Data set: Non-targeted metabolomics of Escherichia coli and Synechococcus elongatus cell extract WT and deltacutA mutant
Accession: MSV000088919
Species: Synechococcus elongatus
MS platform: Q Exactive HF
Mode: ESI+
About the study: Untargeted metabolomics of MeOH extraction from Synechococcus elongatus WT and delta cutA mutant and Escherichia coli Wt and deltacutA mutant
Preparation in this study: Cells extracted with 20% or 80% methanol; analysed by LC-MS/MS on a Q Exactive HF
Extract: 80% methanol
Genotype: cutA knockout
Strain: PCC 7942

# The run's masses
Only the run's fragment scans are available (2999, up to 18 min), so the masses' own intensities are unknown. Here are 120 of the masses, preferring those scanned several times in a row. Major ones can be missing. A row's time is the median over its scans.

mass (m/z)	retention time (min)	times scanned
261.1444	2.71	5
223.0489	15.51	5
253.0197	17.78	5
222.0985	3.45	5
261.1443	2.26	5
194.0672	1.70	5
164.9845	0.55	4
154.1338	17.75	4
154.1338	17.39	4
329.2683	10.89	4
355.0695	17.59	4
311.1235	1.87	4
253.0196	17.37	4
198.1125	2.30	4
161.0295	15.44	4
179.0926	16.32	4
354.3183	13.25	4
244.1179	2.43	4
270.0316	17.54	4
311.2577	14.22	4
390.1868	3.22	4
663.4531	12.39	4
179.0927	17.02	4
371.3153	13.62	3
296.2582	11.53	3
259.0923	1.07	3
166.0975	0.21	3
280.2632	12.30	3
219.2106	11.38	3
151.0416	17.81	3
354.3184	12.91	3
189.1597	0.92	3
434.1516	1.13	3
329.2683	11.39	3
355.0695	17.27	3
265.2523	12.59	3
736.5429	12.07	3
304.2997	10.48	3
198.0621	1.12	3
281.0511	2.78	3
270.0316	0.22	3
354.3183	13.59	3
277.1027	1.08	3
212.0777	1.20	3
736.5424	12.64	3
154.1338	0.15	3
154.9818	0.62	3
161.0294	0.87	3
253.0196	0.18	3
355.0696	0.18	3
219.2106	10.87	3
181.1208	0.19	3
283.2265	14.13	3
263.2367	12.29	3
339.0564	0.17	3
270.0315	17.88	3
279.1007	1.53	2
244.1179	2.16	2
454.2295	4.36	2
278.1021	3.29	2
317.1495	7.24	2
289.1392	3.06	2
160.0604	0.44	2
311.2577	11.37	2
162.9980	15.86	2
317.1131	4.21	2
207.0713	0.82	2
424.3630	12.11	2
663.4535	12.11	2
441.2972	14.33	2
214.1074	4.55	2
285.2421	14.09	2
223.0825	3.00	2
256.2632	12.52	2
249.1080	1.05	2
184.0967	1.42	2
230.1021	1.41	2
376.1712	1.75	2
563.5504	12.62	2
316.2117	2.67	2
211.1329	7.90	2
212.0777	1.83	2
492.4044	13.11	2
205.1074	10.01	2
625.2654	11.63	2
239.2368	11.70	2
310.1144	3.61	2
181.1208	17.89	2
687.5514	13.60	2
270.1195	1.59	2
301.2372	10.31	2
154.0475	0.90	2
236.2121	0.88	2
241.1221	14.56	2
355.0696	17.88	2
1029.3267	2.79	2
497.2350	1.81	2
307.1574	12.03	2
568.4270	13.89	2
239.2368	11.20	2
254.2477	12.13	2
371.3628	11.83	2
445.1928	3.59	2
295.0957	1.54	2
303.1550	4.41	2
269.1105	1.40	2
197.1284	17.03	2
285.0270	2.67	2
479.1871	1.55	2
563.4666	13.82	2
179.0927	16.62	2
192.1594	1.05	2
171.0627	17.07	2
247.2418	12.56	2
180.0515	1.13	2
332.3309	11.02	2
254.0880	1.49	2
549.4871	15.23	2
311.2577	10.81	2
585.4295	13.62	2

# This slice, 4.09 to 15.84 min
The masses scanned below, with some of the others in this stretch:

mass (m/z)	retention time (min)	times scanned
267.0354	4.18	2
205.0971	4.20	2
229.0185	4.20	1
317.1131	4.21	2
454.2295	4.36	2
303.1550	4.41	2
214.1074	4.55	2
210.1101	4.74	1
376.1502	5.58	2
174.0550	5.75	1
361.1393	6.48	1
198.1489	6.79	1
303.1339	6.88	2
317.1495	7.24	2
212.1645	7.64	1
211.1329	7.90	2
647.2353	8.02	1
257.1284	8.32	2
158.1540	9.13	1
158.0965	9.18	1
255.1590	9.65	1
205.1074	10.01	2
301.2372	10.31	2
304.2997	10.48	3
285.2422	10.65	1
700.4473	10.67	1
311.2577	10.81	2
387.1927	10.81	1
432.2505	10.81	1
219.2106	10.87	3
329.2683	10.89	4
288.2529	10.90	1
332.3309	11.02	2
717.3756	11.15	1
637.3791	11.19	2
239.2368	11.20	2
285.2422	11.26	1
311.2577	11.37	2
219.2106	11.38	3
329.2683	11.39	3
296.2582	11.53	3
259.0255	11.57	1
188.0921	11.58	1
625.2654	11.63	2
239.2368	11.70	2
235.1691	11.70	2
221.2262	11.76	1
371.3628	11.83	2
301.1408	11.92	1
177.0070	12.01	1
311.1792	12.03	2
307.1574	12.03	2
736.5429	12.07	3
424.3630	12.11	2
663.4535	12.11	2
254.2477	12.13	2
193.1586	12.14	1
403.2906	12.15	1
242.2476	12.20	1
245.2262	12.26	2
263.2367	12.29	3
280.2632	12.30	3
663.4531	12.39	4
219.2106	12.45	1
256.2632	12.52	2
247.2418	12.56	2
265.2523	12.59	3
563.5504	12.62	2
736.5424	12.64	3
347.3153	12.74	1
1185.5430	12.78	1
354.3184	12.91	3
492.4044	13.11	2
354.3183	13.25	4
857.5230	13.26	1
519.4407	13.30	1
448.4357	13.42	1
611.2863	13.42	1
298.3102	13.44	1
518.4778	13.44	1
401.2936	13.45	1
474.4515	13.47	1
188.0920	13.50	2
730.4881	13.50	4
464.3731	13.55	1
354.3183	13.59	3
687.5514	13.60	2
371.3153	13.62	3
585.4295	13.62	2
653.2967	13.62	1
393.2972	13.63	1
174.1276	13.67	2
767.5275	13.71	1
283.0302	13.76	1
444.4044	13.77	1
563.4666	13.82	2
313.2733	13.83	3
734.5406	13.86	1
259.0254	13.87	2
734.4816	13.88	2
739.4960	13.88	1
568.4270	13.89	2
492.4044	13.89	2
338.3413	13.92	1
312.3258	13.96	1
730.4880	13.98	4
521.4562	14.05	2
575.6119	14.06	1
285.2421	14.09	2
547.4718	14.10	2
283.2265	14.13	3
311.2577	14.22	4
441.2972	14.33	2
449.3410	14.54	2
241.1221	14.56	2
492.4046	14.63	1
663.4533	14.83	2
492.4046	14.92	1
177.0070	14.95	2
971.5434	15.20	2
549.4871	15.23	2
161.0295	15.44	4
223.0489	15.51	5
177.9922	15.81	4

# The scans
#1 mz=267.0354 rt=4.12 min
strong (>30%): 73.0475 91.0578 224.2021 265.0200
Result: Reads as siloxane background ion. (p = 0.95)

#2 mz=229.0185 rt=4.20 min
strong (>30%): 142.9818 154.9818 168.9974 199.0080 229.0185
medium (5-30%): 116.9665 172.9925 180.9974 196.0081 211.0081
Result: Precursor loses H2O to 211.0081, CH2O to 199.0080, C2H4O2 to 168.9974. No confident formula. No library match.

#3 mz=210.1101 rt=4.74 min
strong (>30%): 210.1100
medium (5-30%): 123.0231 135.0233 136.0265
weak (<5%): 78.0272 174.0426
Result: Ion formula C9H17NNaO3+; adduct and structure open. Another ion of the same compound would help confirm this.

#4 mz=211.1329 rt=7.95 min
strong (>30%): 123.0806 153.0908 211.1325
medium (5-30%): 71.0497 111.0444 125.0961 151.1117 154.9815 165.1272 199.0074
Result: C12H19O3+; most likely C12H18O3 as [M+H]+. No structure assigned. (p = 0.80).
Fragment ions: 211.1325 C12H19O3+ precursor; 165.1272 C11H17O+ (loss of CH2O2); 153.0908 C9H13O2+ (loss of C3H6O); 151.1117 C10H15O+ (loss of C2H4O2); 125.0961 C8H13O+ (loss of C4H6O2); 123.0806 C8H11O+ (loss of C4H8O2); 111.0444 C6H7O2+ (loss of C6H12O); 71.0497 C4H7O+ (loss of C8H12O2)

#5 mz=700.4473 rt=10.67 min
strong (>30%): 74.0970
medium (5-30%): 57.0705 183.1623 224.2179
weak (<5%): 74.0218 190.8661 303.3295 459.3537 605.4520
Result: Small ions: 74.0970 C4H12N+. Formula candidates: C33H66NO14+ 0.33. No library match.

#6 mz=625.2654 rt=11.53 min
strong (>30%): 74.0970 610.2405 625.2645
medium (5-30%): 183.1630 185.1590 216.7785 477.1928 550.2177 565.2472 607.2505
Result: Best ion formula, uncertain: C35H37N4O7+.

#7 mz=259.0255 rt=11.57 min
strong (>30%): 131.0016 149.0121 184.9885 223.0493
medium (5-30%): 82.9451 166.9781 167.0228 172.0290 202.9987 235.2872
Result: Reads as metal adduct ion. (p = 0.63)

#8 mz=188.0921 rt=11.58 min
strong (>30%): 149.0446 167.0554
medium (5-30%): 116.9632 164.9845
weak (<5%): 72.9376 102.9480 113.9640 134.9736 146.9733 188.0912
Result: Reads as siloxane background ion. (p = 0.95)

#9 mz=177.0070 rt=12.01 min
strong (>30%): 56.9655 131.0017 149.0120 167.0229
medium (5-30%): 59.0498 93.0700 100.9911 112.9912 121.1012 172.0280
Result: Likely calcium adduct ion: CaC4H9O5+. (p = 0.97)

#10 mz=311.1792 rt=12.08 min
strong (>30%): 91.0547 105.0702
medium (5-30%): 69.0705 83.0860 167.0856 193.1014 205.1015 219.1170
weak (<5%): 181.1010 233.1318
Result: Formula candidates: C24H23+ 0.85. Assuming C24H23+: fragment formulas: 219.1170 C17H15+, 205.1015 C16H13+, 193.1014 C15H13+, 181.1010 C14H13+, 167.0856 C13H11+, 105.0702 C8H9+, 91.0547 C7H7+, 83.0860 C6H11+, 69.0705 C5H9+. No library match.

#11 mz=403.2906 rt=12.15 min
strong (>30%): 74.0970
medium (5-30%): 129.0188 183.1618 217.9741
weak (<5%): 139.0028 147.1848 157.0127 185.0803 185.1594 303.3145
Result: Small ions: 129.0188 C5H5O4+, 74.0970 C4H12N+. No confident formula. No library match.

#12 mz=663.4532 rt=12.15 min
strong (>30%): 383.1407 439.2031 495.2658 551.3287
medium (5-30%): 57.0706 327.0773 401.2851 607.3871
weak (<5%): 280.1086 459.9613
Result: [M+H]+ of C42H63O4P; probably Tris(2,4-di-tert-butylphenyl)phosphate, CC(C)(C)c1ccc(OP(=O)(Oc2ccc(C(C)(C)C)cc2C(C)(C)C)Oc2ccc(C(C)(C)C)cc2C(C)(C)C)c(C(C)(C)C)c1 or a near isomer. (p = 0.78). Class: Organic phosphoric acids and derivatives.
Fragment ions: 551.3287 C34H48O4P+ (loss of C8H16); 495.2658 C30H40O4P+ (loss of C12H24); 439.2031 C26H32O4P+; 401.2851 C29H37O+; 383.1407 C22H24O4P+; 57.0706 C4H9+
Ranked candidates for C42H63O4P [M+H]+: Tris(2,4-di-tert-butylphenyl)phosphate, CC(C)(C)c1ccc(OP(=O)(Oc2ccc(C(C)(C)C)cc2C(C)(C)C)Oc2ccc(C(C)(C)C)cc2C(C)(C)C)c(C(C)(C)C)c1 0.30; tris(3,5-ditert-butylphenyl) phosphate, CC(C)(C)c1cc(OP(=O)(Oc2cc(C(C)(C)C)cc(C(C)(C)C)c2)Oc2cc(C(C)(C)C)cc(C(C)(C)C)c2)cc(C(C)(C)C)c1 0.05; tris[2-(2,4,4-trimethylpentan-2-yl)phenyl] phosphate, CC(C)(C)CC(C)(C)c1ccccc1OP(=O)(Oc1ccccc1C(C)(C)CC(C)(C)C)Oc1ccccc1C(C)(C)CC(C)(C)C 0.05; something else 0.60

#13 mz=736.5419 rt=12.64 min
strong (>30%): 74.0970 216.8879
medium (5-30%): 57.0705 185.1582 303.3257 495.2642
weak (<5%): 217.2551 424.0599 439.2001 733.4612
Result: Small ions: 74.0970 C4H12N+, 57.0705 C4H9+. No confident formula. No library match.

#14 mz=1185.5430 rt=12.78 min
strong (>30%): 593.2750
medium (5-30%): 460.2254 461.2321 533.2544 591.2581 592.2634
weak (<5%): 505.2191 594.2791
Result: Best ion formula, uncertain: C70H73N8O10+. Some main peaks are unassigned, so the spectrum may be mixed.

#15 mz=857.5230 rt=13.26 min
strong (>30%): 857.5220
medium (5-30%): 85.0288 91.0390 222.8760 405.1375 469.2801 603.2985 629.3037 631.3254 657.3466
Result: Small ions: 91.0390 C3H7O3+, 85.0288 C4H5O2+. No confident formula. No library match.

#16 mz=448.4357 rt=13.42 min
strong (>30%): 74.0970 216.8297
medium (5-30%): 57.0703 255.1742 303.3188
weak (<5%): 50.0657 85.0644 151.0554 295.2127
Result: Small ions: 74.0970 C4H12N+, 57.0703 C4H9+. No confident formula. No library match.

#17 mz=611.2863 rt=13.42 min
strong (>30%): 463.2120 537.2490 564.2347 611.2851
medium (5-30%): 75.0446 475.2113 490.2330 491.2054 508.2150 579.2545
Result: C35H39N4O6+; most likely C35H38N4O6 as [M+H]+. No structure assigned.

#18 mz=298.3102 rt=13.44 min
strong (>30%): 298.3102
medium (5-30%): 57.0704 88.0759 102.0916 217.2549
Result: C19H40NO+; most likely C19H39NO as [M+H]+. No structure assigned. (p = 0.89).
Fragment ions: 298.3102 C19H40NO+ precursor; 102.0916 C5H12NO+ (loss of C14H28); 88.0759 C4H10NO+; 57.0704 C4H9+

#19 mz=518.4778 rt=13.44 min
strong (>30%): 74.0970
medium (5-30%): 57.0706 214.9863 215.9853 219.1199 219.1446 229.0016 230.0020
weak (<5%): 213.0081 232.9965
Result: Small ions: 74.0970 C4H12N+. Formula candidates: C30H64NO5+ 0.34. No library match.

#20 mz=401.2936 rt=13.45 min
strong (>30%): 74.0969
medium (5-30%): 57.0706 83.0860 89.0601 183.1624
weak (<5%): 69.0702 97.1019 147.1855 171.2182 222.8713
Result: Small ions: 89.0601 C4H9O2+, 83.0860 C6H11+, 74.0969 C4H12N+. No confident formula. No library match.

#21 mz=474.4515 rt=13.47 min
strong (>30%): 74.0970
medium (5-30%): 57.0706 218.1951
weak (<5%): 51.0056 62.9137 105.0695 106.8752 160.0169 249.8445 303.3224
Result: Formula candidates: C28H60NO4+ 0.57. Assuming C28H60NO4+: assigned ions: 74.0970 C4H12N+, 57.0706 C4H9+. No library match.

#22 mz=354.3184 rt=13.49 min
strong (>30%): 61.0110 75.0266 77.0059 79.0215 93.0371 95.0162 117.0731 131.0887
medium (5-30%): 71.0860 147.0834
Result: Small ions: 71.0860 C5H11+. No confident formula. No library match.

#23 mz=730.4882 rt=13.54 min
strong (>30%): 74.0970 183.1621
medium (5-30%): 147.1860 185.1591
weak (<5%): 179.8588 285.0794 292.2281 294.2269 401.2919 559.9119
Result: Small ions: 74.0970 C4H12N+. Formula candidates: C42H68NO9+ 0.44. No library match.

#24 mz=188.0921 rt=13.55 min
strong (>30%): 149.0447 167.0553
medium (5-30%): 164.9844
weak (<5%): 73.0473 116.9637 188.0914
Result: Reads as siloxane background ion. (p = 0.95)

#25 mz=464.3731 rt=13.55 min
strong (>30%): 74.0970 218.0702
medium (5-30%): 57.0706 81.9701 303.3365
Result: Best ion formula, uncertain: C28H50NO4+. (p = 0.87).
Fragment ions: 74.0970 C4H12N+; 57.0706 C4H9+

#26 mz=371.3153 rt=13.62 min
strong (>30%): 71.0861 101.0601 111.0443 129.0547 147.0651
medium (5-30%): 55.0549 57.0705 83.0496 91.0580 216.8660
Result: Level 2: Di(2-ethylhexyl) adipate | C22H42O4 | [M+H]+ | CCCCC(CC)COC(=O)CCCCC(=O)OCC(CC)CCCC.
Fragment ions: 147.0651 C6H11O4+; 129.0547 C6H9O3+; 111.0443 C6H7O2+; 101.0601 C5H9O2+; 83.0496 C5H7O+; 71.0861 C5H11+; 57.0705 C4H9+ (*CCCC); 55.0549 C4H7+

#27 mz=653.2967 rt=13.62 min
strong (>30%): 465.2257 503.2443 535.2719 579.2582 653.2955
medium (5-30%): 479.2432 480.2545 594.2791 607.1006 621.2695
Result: C37H41N4O7+; most likely C37H40N4O7 as [M+H]+. No structure assigned.

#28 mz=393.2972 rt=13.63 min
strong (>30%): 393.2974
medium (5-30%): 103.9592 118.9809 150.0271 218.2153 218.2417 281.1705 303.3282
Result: Comes out with scan 26, and the two masses fit one molecule, C22H42O4, as [M+H]+ there and [M+Na]+ here. So this ion is probably C22H42NaO4+.

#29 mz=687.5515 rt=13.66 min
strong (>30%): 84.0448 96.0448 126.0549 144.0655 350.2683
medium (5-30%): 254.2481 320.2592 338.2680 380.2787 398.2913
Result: C38H75N2O8+; most likely C38H74N2O8 as [M+H]+. No structure assigned. (p = 0.81).
Fragment ions: 398.2913 C22H40NO5+; 320.2592 C20H34NO2+; 254.2481 C16H32NO+; 144.0655 C6H10NO3+; 126.0549 C6H8NO2+; 96.0448 C5H6NO+; 84.0448 C4H6NO+
Ranked candidates for C38H74N2O8 [M+H]+: CC(C)CCCCCCCCCCC(O)CC(=O)NC1C(O)OC(CO)C(O)C1NC(=O)CC(O)CCCCCCCCCCC(C)C (in silico) 0.06; CCCCCCCCCCCCCC(O)CC(=O)NC1C(O)OC(CO)C(O)C1NC(=O)CC(O)CCCCCCCCCCCCC (in silico) 0.05; something else 0.89

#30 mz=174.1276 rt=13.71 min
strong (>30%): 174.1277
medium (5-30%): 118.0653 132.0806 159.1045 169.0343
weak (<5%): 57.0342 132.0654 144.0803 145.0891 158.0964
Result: [M+H]+ of C12H15N, probably 2,2,4-Trimethyl-1,2-dihydroquinoline, CC1=CC(C)(C)Nc2ccccc21. (p = 0.83). Class: Quinolines and derivatives.
Fragment ions: 174.1277 C12H16N+ precursor; 159.1045 C11H13N+•; 158.0964 C11H12N+ (loss of CH4); 145.0891 C10H11N+•; 144.0803 C10H10N+ (loss of C2H6); 132.0806 C9H10N+ (loss of C3H6); 118.0653 C8H8N+ (loss of C4H8)
Ranked candidates for C12H15N [M+H]+: 2,2,4-Trimethyl-1,2-dihydroquinoline, CC1=CC(C)(C)Nc2ccccc21 0.83; something else 0.17

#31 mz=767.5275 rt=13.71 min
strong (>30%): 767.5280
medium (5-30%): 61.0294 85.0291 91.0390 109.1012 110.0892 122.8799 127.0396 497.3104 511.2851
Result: Small ions: 127.0396 C6H7O3+, 109.1012 C8H13+, 91.0390 C3H7O3+, 85.0291 C4H5O2+. No confident formula. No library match.

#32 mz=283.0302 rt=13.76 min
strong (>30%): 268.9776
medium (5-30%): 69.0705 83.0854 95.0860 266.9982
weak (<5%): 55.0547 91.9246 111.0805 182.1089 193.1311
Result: Reads as inorganic or metal-containing ion. A better scan would help confirm this. (p = 0.78)

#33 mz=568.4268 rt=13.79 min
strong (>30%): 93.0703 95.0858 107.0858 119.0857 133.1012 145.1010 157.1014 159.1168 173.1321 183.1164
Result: Small ions: 159.1168 C12H15+, 157.1014 C12H13+, 133.1012 C10H13+, 119.0857 C9H11+, 107.0858 C8H11+, 95.0858 C7H11+, 93.0703 C7H9+. No confident formula. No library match.

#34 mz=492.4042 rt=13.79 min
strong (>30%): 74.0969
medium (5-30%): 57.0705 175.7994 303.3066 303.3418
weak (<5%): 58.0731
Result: Small ions: 74.0969 C4H12N+. Formula candidates: C30H54NO4+ 0.46. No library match.

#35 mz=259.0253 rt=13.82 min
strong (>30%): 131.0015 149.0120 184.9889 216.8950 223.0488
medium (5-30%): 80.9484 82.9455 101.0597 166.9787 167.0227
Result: Reads as metal adduct ion. (p = 0.63)

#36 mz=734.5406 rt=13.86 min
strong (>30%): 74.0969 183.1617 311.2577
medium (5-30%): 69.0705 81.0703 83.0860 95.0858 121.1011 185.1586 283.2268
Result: Small ions: 121.1011 C9H13+, 95.0858 C7H11+, 83.0860 C6H11+, 81.0703 C6H9+, 74.0969 C4H12N+. No confident formula. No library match.

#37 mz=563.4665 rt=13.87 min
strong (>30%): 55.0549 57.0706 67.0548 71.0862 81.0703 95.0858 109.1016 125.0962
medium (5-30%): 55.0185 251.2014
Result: Best ion formula, uncertain: C35H63O5+.
Fragment ions: 251.2014 C16H27O2+; 125.0962 C8H13O+; 109.1016 C8H13+; 95.0858 C7H11+; 81.0703 C6H9+; 71.0862 C5H11+; 67.0548 C5H7+; 57.0706 C4H9+; 55.0549 C4H7+; 55.0185 C3H3O+

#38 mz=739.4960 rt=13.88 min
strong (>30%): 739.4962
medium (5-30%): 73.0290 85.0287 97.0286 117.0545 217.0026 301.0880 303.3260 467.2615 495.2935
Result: Small ions: 117.0545 C5H9O3+, 97.0286 C5H5O2+, 85.0287 C4H5O2+, 73.0290 C3H5O2+. No confident formula. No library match.

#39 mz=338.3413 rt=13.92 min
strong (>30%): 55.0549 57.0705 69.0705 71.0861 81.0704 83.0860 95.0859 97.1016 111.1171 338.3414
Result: C22H44NO+; most likely C22H43NO as [M+H]+. No structure assigned. (p = 0.94). Class: Fatty Acyls.
Fragment ions: 338.3414 C22H44NO+ precursor; 111.1171 C8H15+; 97.1016 C7H13+; 95.0859 C7H11+; 83.0860 C6H11+; 81.0704 C6H9+; 71.0861 C5H11+; 69.0705 C5H9+; 57.0705 C4H9+; 55.0549 C4H7+

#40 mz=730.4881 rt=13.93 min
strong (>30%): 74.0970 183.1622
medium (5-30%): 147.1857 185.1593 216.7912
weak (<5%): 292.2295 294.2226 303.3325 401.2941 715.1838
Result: Small ions: 74.0970 C4H12N+. Formula candidates: C42H68NO9+ 0.49. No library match.

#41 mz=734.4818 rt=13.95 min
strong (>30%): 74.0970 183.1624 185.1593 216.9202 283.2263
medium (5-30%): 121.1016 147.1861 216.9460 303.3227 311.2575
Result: Small ions: 121.1016 C9H13+, 74.0970 C4H12N+. No confident formula. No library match.

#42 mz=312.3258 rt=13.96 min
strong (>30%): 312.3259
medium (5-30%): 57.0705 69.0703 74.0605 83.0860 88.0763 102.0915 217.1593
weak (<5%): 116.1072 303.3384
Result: Tentatively Icosanamide, CCCCCCCCCCCCCCCCCCCC(N)=O or a related isomer (C20H41NO, [M+H]+). (p = 0.52). Class: Fatty Acyls.
Fragment ions: 312.3259 C20H42NO+ precursor; 116.1072 C6H14NO+ (loss of C14H28); 102.0915 C5H12NO+; 88.0763 C4H10NO+; 83.0860 C6H11+; 74.0605 C3H8NO+; 69.0703 C5H9+; 57.0705 C4H9+
Ranked candidates for C20H41NO [M+H]+: Icosanamide, CCCCCCCCCCCCCCCCCCCC(N)=O 0.35; something else 0.65

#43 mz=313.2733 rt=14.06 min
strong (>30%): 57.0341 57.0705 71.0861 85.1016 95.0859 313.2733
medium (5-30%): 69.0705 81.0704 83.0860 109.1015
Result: Probably MG 16:0, C19H38O4, as [M+H-H2O]+. (p = 0.84).
Fragment ions: 313.2733 C19H37O3+ precursor; 109.1015 C8H13+; 95.0859 C7H11+; 85.1016 C6H13+; 83.0860 C6H11+; 81.0704 C6H9+; 71.0861 C5H11+; 69.0705 C5H9+; 57.0705 C4H9+; 57.0341 C3H5O+

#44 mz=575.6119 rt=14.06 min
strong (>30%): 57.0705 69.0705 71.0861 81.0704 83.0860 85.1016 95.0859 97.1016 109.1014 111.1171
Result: Best ion formula, uncertain: C40H79O+. (p = 0.81).
Fragment ions: 111.1171 C8H15+; 109.1014 C8H13+; 97.1016 C7H13+; 95.0859 C7H11+; 85.1016 C6H13+; 83.0860 C6H11+; 81.0704 C6H9+; 71.0861 C5H11+; 69.0705 C5H9+; 57.0705 C4H9+

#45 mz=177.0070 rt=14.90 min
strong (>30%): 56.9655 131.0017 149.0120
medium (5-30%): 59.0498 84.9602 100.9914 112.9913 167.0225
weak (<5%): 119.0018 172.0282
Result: Likely calcium adduct ion: CaC4H9O5+. (p = 0.97)

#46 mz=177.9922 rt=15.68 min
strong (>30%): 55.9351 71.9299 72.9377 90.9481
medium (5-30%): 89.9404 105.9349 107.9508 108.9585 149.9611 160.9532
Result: Reads as inorganic or metal-containing ion. (p = 0.80)

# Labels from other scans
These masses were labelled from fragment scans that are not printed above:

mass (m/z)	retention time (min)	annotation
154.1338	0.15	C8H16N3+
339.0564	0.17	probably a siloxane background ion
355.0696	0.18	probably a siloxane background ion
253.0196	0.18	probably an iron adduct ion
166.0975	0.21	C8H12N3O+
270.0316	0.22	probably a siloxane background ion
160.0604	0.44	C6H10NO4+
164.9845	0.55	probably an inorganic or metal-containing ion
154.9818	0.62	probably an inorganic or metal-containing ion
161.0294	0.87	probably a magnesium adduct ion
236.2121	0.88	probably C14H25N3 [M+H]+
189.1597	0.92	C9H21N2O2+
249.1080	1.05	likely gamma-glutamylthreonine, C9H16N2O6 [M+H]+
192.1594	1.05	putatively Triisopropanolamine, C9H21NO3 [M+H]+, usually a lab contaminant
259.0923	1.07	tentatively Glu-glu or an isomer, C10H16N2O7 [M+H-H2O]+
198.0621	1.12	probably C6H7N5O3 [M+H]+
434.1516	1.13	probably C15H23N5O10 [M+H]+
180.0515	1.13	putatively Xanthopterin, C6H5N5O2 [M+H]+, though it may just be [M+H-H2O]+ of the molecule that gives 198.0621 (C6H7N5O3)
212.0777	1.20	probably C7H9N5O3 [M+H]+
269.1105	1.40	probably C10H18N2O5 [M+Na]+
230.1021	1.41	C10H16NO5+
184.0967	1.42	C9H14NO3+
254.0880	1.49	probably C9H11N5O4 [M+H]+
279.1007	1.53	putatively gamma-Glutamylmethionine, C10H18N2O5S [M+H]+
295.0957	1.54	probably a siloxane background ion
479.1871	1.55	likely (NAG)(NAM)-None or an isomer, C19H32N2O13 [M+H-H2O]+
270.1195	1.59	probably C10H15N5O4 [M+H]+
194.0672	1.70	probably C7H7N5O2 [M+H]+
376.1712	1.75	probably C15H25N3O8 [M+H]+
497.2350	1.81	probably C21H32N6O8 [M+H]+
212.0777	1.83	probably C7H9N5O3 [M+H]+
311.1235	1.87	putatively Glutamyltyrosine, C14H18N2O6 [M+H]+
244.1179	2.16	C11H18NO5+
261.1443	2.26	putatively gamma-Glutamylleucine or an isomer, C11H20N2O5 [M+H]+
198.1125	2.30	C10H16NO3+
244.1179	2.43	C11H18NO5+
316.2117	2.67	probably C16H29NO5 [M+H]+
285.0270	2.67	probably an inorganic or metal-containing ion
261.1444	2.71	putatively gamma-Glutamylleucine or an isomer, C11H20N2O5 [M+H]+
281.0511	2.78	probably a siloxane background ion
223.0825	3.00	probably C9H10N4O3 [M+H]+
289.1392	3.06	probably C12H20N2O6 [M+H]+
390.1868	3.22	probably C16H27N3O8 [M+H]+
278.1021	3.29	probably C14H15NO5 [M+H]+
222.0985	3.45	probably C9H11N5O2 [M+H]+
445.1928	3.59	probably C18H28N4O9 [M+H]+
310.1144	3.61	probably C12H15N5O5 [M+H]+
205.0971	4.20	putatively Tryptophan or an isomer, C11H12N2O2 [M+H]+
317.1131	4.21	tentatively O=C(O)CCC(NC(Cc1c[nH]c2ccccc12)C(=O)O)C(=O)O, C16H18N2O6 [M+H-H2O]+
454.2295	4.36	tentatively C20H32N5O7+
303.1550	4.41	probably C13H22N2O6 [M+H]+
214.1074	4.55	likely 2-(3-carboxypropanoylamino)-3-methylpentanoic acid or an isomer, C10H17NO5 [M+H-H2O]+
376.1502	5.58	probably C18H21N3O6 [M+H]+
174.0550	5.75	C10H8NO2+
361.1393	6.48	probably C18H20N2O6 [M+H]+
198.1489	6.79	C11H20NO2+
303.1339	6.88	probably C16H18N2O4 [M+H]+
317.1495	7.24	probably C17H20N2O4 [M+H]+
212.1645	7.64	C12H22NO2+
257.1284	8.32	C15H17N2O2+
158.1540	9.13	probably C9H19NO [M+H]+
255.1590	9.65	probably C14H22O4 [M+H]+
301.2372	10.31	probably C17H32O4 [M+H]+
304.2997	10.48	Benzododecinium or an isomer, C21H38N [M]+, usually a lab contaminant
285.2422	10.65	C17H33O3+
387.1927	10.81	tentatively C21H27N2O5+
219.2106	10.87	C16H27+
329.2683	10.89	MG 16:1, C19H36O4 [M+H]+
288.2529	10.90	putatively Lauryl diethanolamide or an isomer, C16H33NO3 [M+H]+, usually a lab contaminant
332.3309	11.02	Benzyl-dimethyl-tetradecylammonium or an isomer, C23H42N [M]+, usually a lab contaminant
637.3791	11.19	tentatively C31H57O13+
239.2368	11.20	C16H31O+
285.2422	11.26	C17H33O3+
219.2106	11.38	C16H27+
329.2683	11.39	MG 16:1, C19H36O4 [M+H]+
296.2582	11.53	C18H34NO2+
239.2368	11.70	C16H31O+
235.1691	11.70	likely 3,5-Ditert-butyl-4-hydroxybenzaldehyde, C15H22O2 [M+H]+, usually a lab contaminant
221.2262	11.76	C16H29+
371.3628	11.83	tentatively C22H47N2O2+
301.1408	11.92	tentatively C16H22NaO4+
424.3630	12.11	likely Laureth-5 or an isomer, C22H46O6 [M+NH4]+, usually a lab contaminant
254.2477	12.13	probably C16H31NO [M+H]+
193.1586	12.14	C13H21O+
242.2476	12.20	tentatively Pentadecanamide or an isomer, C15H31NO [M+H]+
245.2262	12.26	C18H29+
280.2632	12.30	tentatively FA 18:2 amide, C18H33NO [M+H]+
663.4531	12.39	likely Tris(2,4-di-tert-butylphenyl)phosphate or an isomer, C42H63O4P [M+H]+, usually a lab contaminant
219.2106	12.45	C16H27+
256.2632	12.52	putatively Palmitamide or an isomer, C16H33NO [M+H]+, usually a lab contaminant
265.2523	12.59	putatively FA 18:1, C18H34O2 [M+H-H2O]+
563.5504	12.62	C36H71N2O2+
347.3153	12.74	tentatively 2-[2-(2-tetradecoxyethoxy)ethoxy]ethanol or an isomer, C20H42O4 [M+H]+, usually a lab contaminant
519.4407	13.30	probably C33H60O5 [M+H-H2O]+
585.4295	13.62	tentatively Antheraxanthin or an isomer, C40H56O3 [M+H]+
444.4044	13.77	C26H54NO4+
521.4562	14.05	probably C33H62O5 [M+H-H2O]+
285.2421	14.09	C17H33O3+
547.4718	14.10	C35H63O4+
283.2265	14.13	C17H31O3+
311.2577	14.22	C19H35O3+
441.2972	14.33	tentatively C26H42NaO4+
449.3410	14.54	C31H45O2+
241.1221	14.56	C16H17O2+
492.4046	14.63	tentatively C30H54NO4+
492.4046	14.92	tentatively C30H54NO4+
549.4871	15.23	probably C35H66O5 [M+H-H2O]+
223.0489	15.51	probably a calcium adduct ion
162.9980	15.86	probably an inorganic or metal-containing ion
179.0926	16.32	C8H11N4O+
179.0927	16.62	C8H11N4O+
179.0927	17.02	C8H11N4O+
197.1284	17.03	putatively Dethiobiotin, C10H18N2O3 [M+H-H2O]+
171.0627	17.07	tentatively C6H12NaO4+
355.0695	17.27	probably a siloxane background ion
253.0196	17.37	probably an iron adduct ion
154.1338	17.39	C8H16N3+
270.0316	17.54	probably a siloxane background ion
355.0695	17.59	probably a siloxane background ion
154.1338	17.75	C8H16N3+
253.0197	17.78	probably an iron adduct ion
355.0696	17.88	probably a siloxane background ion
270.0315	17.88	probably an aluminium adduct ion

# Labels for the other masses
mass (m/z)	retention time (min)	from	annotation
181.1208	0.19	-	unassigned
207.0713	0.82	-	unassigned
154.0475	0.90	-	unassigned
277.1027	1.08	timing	probably [M+H]+ of the molecule that gives 259.0923 (tentatively Glu-glu or an isomer)
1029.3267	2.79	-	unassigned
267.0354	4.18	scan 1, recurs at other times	probably a siloxane background ion (perhaps background, or a peak's tail)
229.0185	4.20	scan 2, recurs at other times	unassigned (perhaps background, or a peak's tail)
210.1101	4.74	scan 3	probably C9H17NNaO3+
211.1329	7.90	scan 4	probably C12H18O3 [M+H]+
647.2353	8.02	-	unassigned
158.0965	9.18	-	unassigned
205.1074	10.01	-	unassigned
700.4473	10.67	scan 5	unassigned
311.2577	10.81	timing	probably [M+H-H2O]+ of the molecule that gives 329.2683 (MG 16:1)
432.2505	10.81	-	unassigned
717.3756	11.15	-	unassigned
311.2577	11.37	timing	probably [M+H-H2O]+ of the molecule that gives 329.2683 (MG 16:1)
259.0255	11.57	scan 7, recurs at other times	probably a metal adduct ion (perhaps background, or a peak's tail)
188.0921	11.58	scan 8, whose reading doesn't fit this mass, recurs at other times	unassigned (perhaps background, or a peak's tail)
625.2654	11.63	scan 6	tentatively C35H37N4O7+
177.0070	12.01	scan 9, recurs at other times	probably a calcium adduct ion (perhaps background, or a peak's tail)
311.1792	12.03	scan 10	unassigned
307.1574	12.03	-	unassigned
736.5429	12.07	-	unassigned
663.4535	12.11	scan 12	likely Tris(2,4-di-tert-butylphenyl)phosphate or an isomer, C42H63O4P [M+H]+, usually a lab contaminant
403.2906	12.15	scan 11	unassigned
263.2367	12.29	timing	probably [M+H-NH3]+ of the molecule that gives 280.2632 (tentatively FA 18:2 amide)
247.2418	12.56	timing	probably [M+H-2H2O]+ of the molecule that gives 265.2523 (putatively FA 18:1)
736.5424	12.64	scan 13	unassigned
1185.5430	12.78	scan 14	tentatively C70H73N8O10+ (the spectrum may be mixed)
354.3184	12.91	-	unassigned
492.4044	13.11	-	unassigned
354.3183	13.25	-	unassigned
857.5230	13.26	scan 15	unassigned
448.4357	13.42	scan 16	unassigned
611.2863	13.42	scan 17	probably C35H38N4O6 [M+H]+
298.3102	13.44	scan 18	probably C19H39NO [M+H]+
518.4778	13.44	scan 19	unassigned
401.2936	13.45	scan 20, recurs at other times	unassigned (perhaps background, or a peak's tail)
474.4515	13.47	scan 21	unassigned
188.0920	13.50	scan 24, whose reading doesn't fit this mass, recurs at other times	unassigned (perhaps background, or a peak's tail)
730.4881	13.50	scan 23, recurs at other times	unassigned (perhaps background, or a peak's tail)
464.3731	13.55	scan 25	tentatively C28H50NO4+
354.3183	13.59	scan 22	unassigned
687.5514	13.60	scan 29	probably C38H74N2O8 [M+H]+
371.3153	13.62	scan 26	putatively Di(2-ethylhexyl) adipate, C22H42O4 [M+H]+, usually a lab contaminant
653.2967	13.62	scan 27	probably C37H40N4O7 [M+H]+
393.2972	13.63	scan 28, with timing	probably [M+Na]+ of the molecule that gives 371.3153 (putatively Di(2-ethylhexyl) adipate), usually a lab contaminant
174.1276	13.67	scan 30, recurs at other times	likely 2,2,4-Trimethyl-1,2-dihydroquinoline, C12H15N [M+H]+, usually a lab contaminant (perhaps background, or a peak's tail)
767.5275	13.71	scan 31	unassigned
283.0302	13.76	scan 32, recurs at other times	probably an inorganic or metal-containing ion (perhaps background, or a peak's tail)
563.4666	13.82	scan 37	tentatively C35H63O5+
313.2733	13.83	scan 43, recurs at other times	likely MG 16:0, C19H38O4 [M+H-H2O]+ (perhaps background, or a peak's tail)
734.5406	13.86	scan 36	unassigned
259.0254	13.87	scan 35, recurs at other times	probably a metal adduct ion (perhaps background, or a peak's tail)
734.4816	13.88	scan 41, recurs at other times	unassigned (perhaps background, or a peak's tail)
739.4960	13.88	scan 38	unassigned
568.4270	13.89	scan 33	unassigned
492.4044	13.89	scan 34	unassigned
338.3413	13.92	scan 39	probably C22H43NO [M+H]+
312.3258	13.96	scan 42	tentatively Icosanamide or an isomer, C20H41NO [M+H]+
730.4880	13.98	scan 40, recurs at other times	unassigned (perhaps background, or a peak's tail)
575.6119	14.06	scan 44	tentatively C40H79O+
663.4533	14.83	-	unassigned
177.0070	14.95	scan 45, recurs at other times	probably a calcium adduct ion (perhaps background, or a peak's tail)
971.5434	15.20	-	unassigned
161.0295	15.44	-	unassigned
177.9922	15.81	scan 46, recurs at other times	probably an inorganic or metal-containing ion (perhaps background, or a peak's tail)
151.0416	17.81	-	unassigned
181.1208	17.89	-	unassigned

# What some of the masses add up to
- At 1.07 min, 2 masses probably come from one molecule, tentatively Glu-glu or an isomer (C10H16N2O7): 259.0923 [M+H-H2O]+ and 277.1027 [M+H]+.
- At 10.89 min, 2 masses probably come from one molecule, MG 16:1 (C19H36O4): 329.2683 [M+H]+ and 311.2577 [M+H-H2O]+.
- At 11.39 min, 2 masses probably come from one molecule, MG 16:1 (C19H36O4): 329.2683 [M+H]+ and 311.2577 [M+H-H2O]+.
- At 12.30 min, 2 masses probably come from one molecule, tentatively FA 18:2 amide (C18H33NO): 280.2632 [M+H]+ and 263.2367 [M+H-NH3]+.
- At 12.59 min, 2 masses probably come from one molecule, putatively FA 18:1 (C18H34O2): 265.2523 [M+H-H2O]+ and 247.2418 [M+H-2H2O]+.
- At 13.62 min, 2 masses probably come from one molecule, putatively Di(2-ethylhexyl) adipate (C22H42O4), usually a lab contaminant: 371.3153 [M+H]+ and 393.2972 [M+Na]+.